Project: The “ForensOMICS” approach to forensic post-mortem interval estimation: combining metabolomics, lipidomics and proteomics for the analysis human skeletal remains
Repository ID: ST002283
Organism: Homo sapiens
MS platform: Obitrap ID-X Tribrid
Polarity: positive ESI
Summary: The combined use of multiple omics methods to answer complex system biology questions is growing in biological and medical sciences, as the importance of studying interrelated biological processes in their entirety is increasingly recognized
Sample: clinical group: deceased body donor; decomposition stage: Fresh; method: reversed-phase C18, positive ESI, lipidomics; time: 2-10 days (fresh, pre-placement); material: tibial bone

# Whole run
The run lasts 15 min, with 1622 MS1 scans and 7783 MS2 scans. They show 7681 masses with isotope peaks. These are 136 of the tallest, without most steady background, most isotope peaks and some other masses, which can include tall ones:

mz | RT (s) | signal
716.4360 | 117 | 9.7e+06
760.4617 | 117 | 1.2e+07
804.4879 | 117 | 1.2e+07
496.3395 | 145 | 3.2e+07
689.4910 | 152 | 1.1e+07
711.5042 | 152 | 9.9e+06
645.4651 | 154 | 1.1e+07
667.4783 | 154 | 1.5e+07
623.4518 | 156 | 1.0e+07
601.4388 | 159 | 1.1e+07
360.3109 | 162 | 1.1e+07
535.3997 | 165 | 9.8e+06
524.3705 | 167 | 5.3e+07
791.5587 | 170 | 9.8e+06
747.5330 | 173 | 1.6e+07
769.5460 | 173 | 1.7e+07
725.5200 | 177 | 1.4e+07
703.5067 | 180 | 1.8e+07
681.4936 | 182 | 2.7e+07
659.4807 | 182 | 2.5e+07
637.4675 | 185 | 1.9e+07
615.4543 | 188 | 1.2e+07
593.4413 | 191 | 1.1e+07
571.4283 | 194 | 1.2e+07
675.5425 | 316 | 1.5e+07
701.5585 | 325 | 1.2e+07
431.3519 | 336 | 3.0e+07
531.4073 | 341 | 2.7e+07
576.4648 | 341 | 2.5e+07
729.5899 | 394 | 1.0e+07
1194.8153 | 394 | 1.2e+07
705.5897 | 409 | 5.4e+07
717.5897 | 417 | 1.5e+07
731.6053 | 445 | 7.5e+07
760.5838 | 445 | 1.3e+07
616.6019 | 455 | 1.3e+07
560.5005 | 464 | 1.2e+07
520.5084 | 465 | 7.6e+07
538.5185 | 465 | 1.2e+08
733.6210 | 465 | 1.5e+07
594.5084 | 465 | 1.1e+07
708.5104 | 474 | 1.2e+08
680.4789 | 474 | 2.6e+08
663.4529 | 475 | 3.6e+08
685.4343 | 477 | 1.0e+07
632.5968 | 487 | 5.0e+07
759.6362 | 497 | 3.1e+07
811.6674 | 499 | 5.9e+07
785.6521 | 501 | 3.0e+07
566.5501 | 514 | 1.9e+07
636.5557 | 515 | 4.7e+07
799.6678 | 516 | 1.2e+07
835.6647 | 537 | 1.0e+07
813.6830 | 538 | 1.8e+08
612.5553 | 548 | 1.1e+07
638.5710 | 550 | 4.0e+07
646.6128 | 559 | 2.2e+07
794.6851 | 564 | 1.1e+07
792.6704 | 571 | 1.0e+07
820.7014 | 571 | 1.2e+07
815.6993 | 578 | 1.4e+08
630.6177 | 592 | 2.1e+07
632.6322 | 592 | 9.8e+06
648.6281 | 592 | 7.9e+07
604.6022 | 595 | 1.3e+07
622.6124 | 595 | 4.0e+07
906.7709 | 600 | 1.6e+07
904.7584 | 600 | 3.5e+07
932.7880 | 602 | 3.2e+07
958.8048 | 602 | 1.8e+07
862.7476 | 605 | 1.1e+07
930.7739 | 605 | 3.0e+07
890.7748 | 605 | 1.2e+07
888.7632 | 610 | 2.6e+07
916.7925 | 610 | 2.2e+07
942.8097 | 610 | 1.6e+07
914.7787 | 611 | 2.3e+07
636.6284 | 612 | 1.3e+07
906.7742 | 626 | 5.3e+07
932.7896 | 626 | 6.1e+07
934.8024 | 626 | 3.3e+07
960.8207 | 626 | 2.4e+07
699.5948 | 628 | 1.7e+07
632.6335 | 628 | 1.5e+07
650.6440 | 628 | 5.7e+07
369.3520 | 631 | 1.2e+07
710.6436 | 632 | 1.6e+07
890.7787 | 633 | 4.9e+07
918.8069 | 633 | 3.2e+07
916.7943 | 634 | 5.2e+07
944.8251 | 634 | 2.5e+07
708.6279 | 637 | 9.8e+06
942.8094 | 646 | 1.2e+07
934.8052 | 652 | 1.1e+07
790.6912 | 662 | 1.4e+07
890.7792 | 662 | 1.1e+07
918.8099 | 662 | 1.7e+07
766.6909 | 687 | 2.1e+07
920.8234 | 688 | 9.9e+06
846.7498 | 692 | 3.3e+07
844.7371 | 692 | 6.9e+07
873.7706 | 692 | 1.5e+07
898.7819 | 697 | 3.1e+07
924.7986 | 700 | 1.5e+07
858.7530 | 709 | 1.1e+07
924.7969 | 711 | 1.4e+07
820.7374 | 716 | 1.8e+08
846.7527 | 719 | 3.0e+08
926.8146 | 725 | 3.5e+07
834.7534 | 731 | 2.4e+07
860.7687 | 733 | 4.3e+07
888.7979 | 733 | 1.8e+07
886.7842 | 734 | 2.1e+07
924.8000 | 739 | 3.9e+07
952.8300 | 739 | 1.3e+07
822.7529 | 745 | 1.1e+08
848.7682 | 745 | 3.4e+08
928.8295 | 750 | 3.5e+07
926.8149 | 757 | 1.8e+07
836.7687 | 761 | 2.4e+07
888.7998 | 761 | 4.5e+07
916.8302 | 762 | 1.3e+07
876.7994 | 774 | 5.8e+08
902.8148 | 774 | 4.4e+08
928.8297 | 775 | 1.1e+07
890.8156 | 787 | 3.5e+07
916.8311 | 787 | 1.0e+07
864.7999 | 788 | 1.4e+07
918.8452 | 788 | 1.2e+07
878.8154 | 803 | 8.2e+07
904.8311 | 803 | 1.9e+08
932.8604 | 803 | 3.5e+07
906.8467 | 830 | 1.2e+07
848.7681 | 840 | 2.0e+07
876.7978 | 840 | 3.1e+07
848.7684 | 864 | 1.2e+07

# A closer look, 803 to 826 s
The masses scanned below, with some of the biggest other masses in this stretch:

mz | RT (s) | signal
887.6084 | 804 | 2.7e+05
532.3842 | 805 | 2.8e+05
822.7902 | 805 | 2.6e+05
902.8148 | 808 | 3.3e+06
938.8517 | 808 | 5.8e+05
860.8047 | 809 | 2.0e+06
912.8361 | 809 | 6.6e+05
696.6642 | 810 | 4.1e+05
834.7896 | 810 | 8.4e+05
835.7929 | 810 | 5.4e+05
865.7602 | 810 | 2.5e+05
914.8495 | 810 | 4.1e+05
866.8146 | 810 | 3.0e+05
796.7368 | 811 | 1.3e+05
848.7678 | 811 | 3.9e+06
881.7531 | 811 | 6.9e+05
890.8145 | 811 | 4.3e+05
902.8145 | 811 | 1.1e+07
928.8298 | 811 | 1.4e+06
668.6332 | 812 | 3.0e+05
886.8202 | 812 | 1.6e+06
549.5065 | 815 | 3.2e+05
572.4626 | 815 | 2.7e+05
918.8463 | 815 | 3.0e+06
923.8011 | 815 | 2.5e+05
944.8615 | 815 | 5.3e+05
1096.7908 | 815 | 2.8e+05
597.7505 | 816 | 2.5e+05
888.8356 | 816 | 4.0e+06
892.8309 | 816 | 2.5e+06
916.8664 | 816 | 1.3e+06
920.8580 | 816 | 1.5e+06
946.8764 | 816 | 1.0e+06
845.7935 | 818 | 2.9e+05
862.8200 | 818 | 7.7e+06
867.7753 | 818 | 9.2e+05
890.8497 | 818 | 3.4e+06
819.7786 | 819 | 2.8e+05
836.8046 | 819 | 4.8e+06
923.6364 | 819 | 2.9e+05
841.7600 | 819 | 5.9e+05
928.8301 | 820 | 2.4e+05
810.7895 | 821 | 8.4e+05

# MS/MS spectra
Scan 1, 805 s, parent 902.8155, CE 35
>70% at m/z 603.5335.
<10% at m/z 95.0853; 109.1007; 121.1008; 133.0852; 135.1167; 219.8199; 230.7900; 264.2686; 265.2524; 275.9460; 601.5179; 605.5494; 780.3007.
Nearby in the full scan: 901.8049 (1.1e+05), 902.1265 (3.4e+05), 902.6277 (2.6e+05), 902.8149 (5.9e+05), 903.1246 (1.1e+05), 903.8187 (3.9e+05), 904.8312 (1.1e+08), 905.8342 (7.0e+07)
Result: triacylglycerol; TG 54:3; C57H104O6; [M+NH4]+.
Peak formulas, by exact mass:
  m/z 265.2524 C18H33O+
  m/z 601.5179 C39H69O4+
  m/z 603.5335 C39H71O4+
  m/z 605.5494 C39H73O4+

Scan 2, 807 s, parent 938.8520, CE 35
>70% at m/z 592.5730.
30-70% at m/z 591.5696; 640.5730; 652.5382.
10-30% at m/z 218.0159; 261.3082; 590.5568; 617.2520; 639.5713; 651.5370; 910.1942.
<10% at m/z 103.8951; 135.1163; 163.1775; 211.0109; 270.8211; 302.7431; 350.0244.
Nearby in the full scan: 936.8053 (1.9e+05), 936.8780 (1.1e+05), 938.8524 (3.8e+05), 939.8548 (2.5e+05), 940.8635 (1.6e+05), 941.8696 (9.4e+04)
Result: Ion formula probably C61H112NO5+.

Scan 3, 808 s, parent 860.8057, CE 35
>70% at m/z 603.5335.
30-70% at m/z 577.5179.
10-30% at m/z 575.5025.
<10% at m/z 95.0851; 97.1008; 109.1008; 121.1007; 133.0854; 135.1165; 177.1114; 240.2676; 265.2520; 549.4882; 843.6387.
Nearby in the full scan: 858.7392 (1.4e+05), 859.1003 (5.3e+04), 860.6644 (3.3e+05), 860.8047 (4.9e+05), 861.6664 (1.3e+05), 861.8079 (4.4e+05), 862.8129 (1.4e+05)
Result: C55H106NO5+; most likely C55H102O5 as [M+NH4]+. No structure assigned. Estimated probability 0.97.
Peak formulas, by exact mass:
  m/z 95.0851 C7H11+
  m/z 240.2676 C16H34N+
  m/z 265.2520 C18H33O+
  m/z 575.5025 C37H67O4+
  m/z 577.5179 C37H69O4+
  m/z 603.5335 C39H71O4+

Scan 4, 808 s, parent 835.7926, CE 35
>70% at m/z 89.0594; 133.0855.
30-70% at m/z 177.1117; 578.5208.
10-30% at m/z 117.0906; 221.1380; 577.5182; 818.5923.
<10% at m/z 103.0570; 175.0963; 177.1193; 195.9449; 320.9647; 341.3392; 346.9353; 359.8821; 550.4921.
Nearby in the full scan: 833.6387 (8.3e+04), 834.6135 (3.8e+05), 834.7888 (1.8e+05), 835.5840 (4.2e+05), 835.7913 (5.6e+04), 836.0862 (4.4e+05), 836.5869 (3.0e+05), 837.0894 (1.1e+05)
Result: Ion formula probably C53H104NO5+. The spectrum may be mixed.

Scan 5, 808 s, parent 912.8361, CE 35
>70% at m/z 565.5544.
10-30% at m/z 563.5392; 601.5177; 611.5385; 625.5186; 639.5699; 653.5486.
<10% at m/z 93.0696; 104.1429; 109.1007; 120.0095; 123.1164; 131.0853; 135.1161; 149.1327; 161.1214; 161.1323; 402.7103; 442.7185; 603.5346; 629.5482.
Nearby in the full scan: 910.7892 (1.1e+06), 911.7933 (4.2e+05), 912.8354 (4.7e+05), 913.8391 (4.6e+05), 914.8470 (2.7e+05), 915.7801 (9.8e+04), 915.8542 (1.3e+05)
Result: Ion formula probably C59H110NO5+.
Peak formulas, by exact mass:
  m/z 131.0853 C10H11+
  m/z 135.1161 C10H15+
  m/z 161.1323 C12H17+
  m/z 563.5392 C37H71O3+
  m/z 565.5544 C37H73O3+
  m/z 601.5177 C39H69O4+
  m/z 603.5346 C39H71O4+
  m/z 611.5385 C41H71O3+
  m/z 629.5482 C41H73O4+
  m/z 639.5699 C43H75O3+

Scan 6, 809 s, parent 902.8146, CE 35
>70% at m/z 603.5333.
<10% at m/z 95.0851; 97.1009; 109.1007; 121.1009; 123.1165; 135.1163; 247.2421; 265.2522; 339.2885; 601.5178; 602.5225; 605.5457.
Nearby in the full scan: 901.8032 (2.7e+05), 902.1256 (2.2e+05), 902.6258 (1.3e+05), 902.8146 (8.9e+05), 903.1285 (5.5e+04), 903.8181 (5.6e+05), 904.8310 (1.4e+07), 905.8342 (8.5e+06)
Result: Level 3: TG 54:3 | C57H104O6 | [M+NH4]+.
Peak formulas, by exact mass:
  m/z 95.0851 C7H11+
  m/z 109.1007 C8H13+
  m/z 135.1163 C10H15+
  m/z 265.2522 C18H33O+
  m/z 601.5178 C39H69O4+
  m/z 603.5333 C39H71O4+

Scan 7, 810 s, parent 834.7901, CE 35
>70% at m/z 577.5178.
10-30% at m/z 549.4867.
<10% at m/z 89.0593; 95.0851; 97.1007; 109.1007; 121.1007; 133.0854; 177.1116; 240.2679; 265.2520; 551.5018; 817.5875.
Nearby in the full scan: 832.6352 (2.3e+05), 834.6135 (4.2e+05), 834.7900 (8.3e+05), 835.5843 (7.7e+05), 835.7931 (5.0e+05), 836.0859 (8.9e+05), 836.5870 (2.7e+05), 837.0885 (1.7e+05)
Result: Ion formula probably C53H104NO5+.
Peak formulas, by exact mass:
  m/z 95.0851 C7H11+
  m/z 240.2679 C16H34N+
  m/z 549.4867 C35H65O4+
  m/z 551.5018 C35H67O4+
  m/z 577.5178 C37H69O4+

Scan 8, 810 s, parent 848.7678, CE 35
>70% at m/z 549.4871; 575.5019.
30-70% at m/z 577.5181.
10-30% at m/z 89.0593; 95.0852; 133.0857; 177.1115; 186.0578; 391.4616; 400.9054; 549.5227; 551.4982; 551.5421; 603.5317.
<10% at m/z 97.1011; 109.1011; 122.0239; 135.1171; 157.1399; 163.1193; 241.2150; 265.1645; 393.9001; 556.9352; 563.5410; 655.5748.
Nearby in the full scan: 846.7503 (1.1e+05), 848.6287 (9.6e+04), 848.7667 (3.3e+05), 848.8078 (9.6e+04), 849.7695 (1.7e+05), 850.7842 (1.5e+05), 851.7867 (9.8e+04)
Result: triacylglycerol; TG 50:2; C53H98O6; [M+NH4]+. Sum composition; the individual chains are not resolved.
Peak formulas, by exact mass:
  m/z 95.0852 C7H11+
  m/z 97.1011 C7H13+
  m/z 109.1011 C8H13+
  m/z 122.0239 C6H4NO2+
  m/z 135.1171 C10H15+
  m/z 241.2150 C15H29O2+
  m/z 265.1645 C12H25O6+
  m/z 549.4871 C35H65O4+
  m/z 549.5227 C36H69O3+
  m/z 575.5019 C37H67O4+
  m/z 577.5181 C37H69O4+
  m/z 603.5317 C39H71O4+

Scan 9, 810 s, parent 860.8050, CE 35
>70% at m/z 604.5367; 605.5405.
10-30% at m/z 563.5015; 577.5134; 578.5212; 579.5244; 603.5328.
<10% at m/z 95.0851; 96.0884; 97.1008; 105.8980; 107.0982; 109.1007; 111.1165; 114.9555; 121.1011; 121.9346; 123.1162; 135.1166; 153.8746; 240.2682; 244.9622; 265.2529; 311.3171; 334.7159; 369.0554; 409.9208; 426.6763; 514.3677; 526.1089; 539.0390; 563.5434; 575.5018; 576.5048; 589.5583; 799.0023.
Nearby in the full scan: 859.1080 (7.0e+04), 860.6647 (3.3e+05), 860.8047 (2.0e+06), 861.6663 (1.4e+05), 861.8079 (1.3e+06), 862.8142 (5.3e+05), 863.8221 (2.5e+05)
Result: Composition C55H106NO5+; not identified further.

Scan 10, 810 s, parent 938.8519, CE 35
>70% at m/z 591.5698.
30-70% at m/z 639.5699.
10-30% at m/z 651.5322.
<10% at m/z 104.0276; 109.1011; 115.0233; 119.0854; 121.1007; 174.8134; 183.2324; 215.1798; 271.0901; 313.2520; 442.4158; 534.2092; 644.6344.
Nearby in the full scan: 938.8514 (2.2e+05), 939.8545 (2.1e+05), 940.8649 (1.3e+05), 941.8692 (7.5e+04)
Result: Ion formula probably C61H112NO5+.
Peak formulas, by exact mass:
  m/z 119.0854 C9H11+
  m/z 121.1007 C9H13+
  m/z 313.2520 C22H33O+
  m/z 591.5698 C39H75O3+
  m/z 639.5699 C43H75O3+
  m/z 644.6344 C43H82NO2+

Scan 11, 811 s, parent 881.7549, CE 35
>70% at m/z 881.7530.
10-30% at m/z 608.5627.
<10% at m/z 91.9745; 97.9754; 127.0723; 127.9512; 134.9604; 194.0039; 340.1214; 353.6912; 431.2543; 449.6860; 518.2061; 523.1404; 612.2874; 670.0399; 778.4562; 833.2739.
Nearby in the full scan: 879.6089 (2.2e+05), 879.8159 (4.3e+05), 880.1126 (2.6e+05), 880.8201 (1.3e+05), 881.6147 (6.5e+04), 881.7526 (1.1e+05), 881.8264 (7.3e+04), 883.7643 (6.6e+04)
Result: Composition C55H102NaO6+; not identified further. A better scan would help confirm this. The spectrum may be mixed.

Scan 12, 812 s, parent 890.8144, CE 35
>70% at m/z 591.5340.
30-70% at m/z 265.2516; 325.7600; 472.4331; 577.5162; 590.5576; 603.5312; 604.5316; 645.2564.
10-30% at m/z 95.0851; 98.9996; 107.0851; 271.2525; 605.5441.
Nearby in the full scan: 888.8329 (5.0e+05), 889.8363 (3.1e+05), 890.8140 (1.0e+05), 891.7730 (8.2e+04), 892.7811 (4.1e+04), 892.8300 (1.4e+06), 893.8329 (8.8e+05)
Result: Composition C56H108NO6+; not identified further. Estimated probability 1.00. Likely class: Glycerolipids.
Peak formulas, by exact mass:
  m/z 95.0851 C7H11+
  m/z 107.0851 C8H11+
  m/z 265.2516 C18H33O+
  m/z 472.4331 C28H58NO4+
  m/z 577.5162 C37H69O4+
  m/z 591.5340 C38H71O4+
  m/z 603.5312 C39H71O4+

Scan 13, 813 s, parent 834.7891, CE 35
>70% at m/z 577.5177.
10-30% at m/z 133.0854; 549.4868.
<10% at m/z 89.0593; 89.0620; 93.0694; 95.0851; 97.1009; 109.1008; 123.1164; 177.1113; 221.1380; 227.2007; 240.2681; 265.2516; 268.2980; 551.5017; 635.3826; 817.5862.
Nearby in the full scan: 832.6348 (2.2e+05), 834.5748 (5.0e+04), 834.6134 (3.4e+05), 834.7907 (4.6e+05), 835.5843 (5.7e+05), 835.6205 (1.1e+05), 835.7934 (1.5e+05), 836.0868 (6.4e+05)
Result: C53H104NO5+; most likely C53H100O5 as [M+NH4]+. No structure assigned. Estimated probability 0.94.
Peak formulas, by exact mass:
  m/z 95.0851 C7H11+
  m/z 109.1008 C8H13+
  m/z 549.4868 C35H65O4+
  m/z 551.5017 C35H67O4+
  m/z 577.5177 C37H69O4+

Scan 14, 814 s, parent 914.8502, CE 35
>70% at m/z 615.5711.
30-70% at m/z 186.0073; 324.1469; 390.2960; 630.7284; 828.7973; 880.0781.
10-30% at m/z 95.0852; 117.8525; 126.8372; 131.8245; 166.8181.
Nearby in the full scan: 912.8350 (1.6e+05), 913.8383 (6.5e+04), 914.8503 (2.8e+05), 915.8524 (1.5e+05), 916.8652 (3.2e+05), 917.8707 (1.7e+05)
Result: Composition C59H112NO5+; not identified further. A better scan would help confirm this. Much of the strong signal is not assigned to this ion.

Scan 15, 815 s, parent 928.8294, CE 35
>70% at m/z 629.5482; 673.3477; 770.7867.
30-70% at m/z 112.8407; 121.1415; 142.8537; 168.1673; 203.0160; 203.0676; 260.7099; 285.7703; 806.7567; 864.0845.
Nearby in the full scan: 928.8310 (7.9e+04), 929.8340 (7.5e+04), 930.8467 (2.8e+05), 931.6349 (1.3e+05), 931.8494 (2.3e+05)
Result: Ion formula probably C59H110NO6+. Much of the strong signal is not assigned to this ion.

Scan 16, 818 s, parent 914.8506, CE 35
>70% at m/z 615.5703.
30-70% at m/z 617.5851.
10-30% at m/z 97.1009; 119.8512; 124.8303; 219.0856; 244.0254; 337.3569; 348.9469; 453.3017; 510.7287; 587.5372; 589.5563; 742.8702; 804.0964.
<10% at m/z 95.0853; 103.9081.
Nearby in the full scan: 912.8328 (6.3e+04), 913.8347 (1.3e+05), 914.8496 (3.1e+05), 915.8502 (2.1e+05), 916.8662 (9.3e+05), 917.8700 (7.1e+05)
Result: Ion formula probably C59H112NO5+. Estimated probability 0.56.
Chance of each structure for C59H111NO5 [M+H]+:
  CCCCCCC=CCC=CCCCCCCCCCC(=O)OCCCCCCC=CCCCCCCCCCC(=O)NC(CO)C(O)CCCCCCCCCCCCCCCCC: 0.05
  CCCCCCC=CCC=CCCCCCCCC(=O)OCCCCCC=CCCCCCCCC(=O)NC(CO)C(O)CCCCCCCCCCCCCCCCCCCCCC: 0.04
  CCCCCC=CCC=CCCCCCCCCCC(=O)OCCCCCCC=CCCCCCCCCCC(=O)NC(CO)C(O)CCCCCCCCCCCCCCCCCC: 0.04
  CCCCCCC=CCC=CCCCCCCCCCC(=O)OCCCCCC=CCCCCCCCC(=O)NC(CO)C(O)CCCCCCCCCCCCCCCCCCCC: 0.04
  CCCCCCC=CCC=CCCCCCCCC(=O)OCCCCCCC=CCCCCCCCCCC(=O)NC(CO)C(O)CCCCCCCCCCCCCCCCCCC: 0.03
  something else: 0.80
Peak formulas, by exact mass:
  m/z 95.0853 C7H11+
  m/z 97.1009 C7H13+
  m/z 587.5372 C39H71O3+
  m/z 615.5703 C41H75O3+
  m/z 617.5851 C41H77O3+

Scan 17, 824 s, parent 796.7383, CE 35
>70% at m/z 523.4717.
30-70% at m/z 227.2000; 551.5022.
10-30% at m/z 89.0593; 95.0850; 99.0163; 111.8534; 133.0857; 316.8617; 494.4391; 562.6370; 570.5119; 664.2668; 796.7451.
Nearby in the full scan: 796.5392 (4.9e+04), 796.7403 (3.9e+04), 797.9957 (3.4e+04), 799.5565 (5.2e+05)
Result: C49H98NO6+; most likely C49H94O6 as [M+NH4]+. No structure assigned. Estimated probability 1.00.
Peak formulas, by exact mass:
  m/z 95.0850 C7H11+
  m/z 227.2000 C14H27O2+
  m/z 523.4717 C33H63O4+
  m/z 551.5022 C35H67O4+
  m/z 796.7451 C49H98NO6+ precursor

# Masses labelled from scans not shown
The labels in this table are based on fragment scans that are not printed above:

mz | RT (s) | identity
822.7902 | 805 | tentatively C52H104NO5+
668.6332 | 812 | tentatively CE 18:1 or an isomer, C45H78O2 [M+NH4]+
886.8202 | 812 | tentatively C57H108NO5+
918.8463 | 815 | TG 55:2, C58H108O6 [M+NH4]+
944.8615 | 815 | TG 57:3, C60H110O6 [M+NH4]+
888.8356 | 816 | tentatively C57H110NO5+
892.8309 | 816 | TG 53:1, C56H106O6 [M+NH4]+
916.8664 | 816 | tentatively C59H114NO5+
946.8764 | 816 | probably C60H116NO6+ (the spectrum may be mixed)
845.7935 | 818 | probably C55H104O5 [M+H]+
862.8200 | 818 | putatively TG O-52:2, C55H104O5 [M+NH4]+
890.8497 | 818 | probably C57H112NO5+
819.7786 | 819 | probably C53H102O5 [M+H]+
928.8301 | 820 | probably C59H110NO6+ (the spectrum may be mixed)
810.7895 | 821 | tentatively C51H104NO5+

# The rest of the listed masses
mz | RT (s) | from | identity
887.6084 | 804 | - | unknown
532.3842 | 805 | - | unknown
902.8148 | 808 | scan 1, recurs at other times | TG 54:3, C57H104O6 [M+NH4]+ (perhaps background, or a peak's tail)
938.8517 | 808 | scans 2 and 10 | tentatively C61H112NO5+
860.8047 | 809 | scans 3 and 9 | probably C55H102O5 [M+NH4]+
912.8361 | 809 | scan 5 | tentatively C59H110NO5+
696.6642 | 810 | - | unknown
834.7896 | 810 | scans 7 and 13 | probably C53H100O5 [M+NH4]+
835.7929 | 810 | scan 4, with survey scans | probably an isotope peak of 834.7896
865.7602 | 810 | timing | probably [M+Na]+ of the molecule that gives 860.8047 (C55H102O5)
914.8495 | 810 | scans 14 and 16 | probably C59H112NO5+ (the spectrum may be mixed)
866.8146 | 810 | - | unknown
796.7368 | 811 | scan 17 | probably C49H94O6 [M+NH4]+
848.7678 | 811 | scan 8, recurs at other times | TG 50:2, C53H98O6 [M+NH4]+ (perhaps background, or a peak's tail)
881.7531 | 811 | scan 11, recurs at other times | probably C55H102NaO6+ (the spectrum may be mixed) (perhaps background, or a peak's tail)
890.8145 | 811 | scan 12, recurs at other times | C56H108NO6+ (perhaps background, or a peak's tail)
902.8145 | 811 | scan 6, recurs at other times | TG 54:3, C57H104O6 [M+NH4]+ (perhaps background, or a peak's tail)
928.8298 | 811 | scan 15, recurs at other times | tentatively C59H110NO6+ (the spectrum may be mixed) (perhaps background, or a peak's tail)
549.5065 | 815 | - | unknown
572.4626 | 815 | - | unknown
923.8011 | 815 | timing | probably [M+Na]+ of the molecule that gives 918.8463 (TG 55:2)
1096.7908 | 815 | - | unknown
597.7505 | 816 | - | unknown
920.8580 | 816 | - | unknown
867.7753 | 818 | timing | probably [M+Na]+ of the molecule that gives 862.8200 (putatively TG O-52:2)
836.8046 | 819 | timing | probably [M+NH4]+ of the molecule that gives 819.7786 (C53H102O5)
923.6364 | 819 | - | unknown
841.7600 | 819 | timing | probably [M+Na]+ of the molecule that gives 819.7786 (C53H102O5)

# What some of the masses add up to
- At 809 s, 2 masses probably come from one molecule, C55H102O5: 860.8047 [M+NH4]+ and 865.7602 [M+Na]+.
- At 815 s, 2 masses probably come from one molecule, TG 55:2 (C58H108O6): 918.8463 [M+NH4]+ and 923.8011 [M+Na]+.
- At 818 s, 2 masses probably come from one molecule, putatively TG O-52:2 (C55H104O5): 862.8200 [M+NH4]+ and 867.7753 [M+Na]+.
- At 819 s, 3 masses probably come from one molecule, C53H102O5: 819.7786 [M+H]+, 841.7600 [M+Na]+ and 836.8046 [M+NH4]+.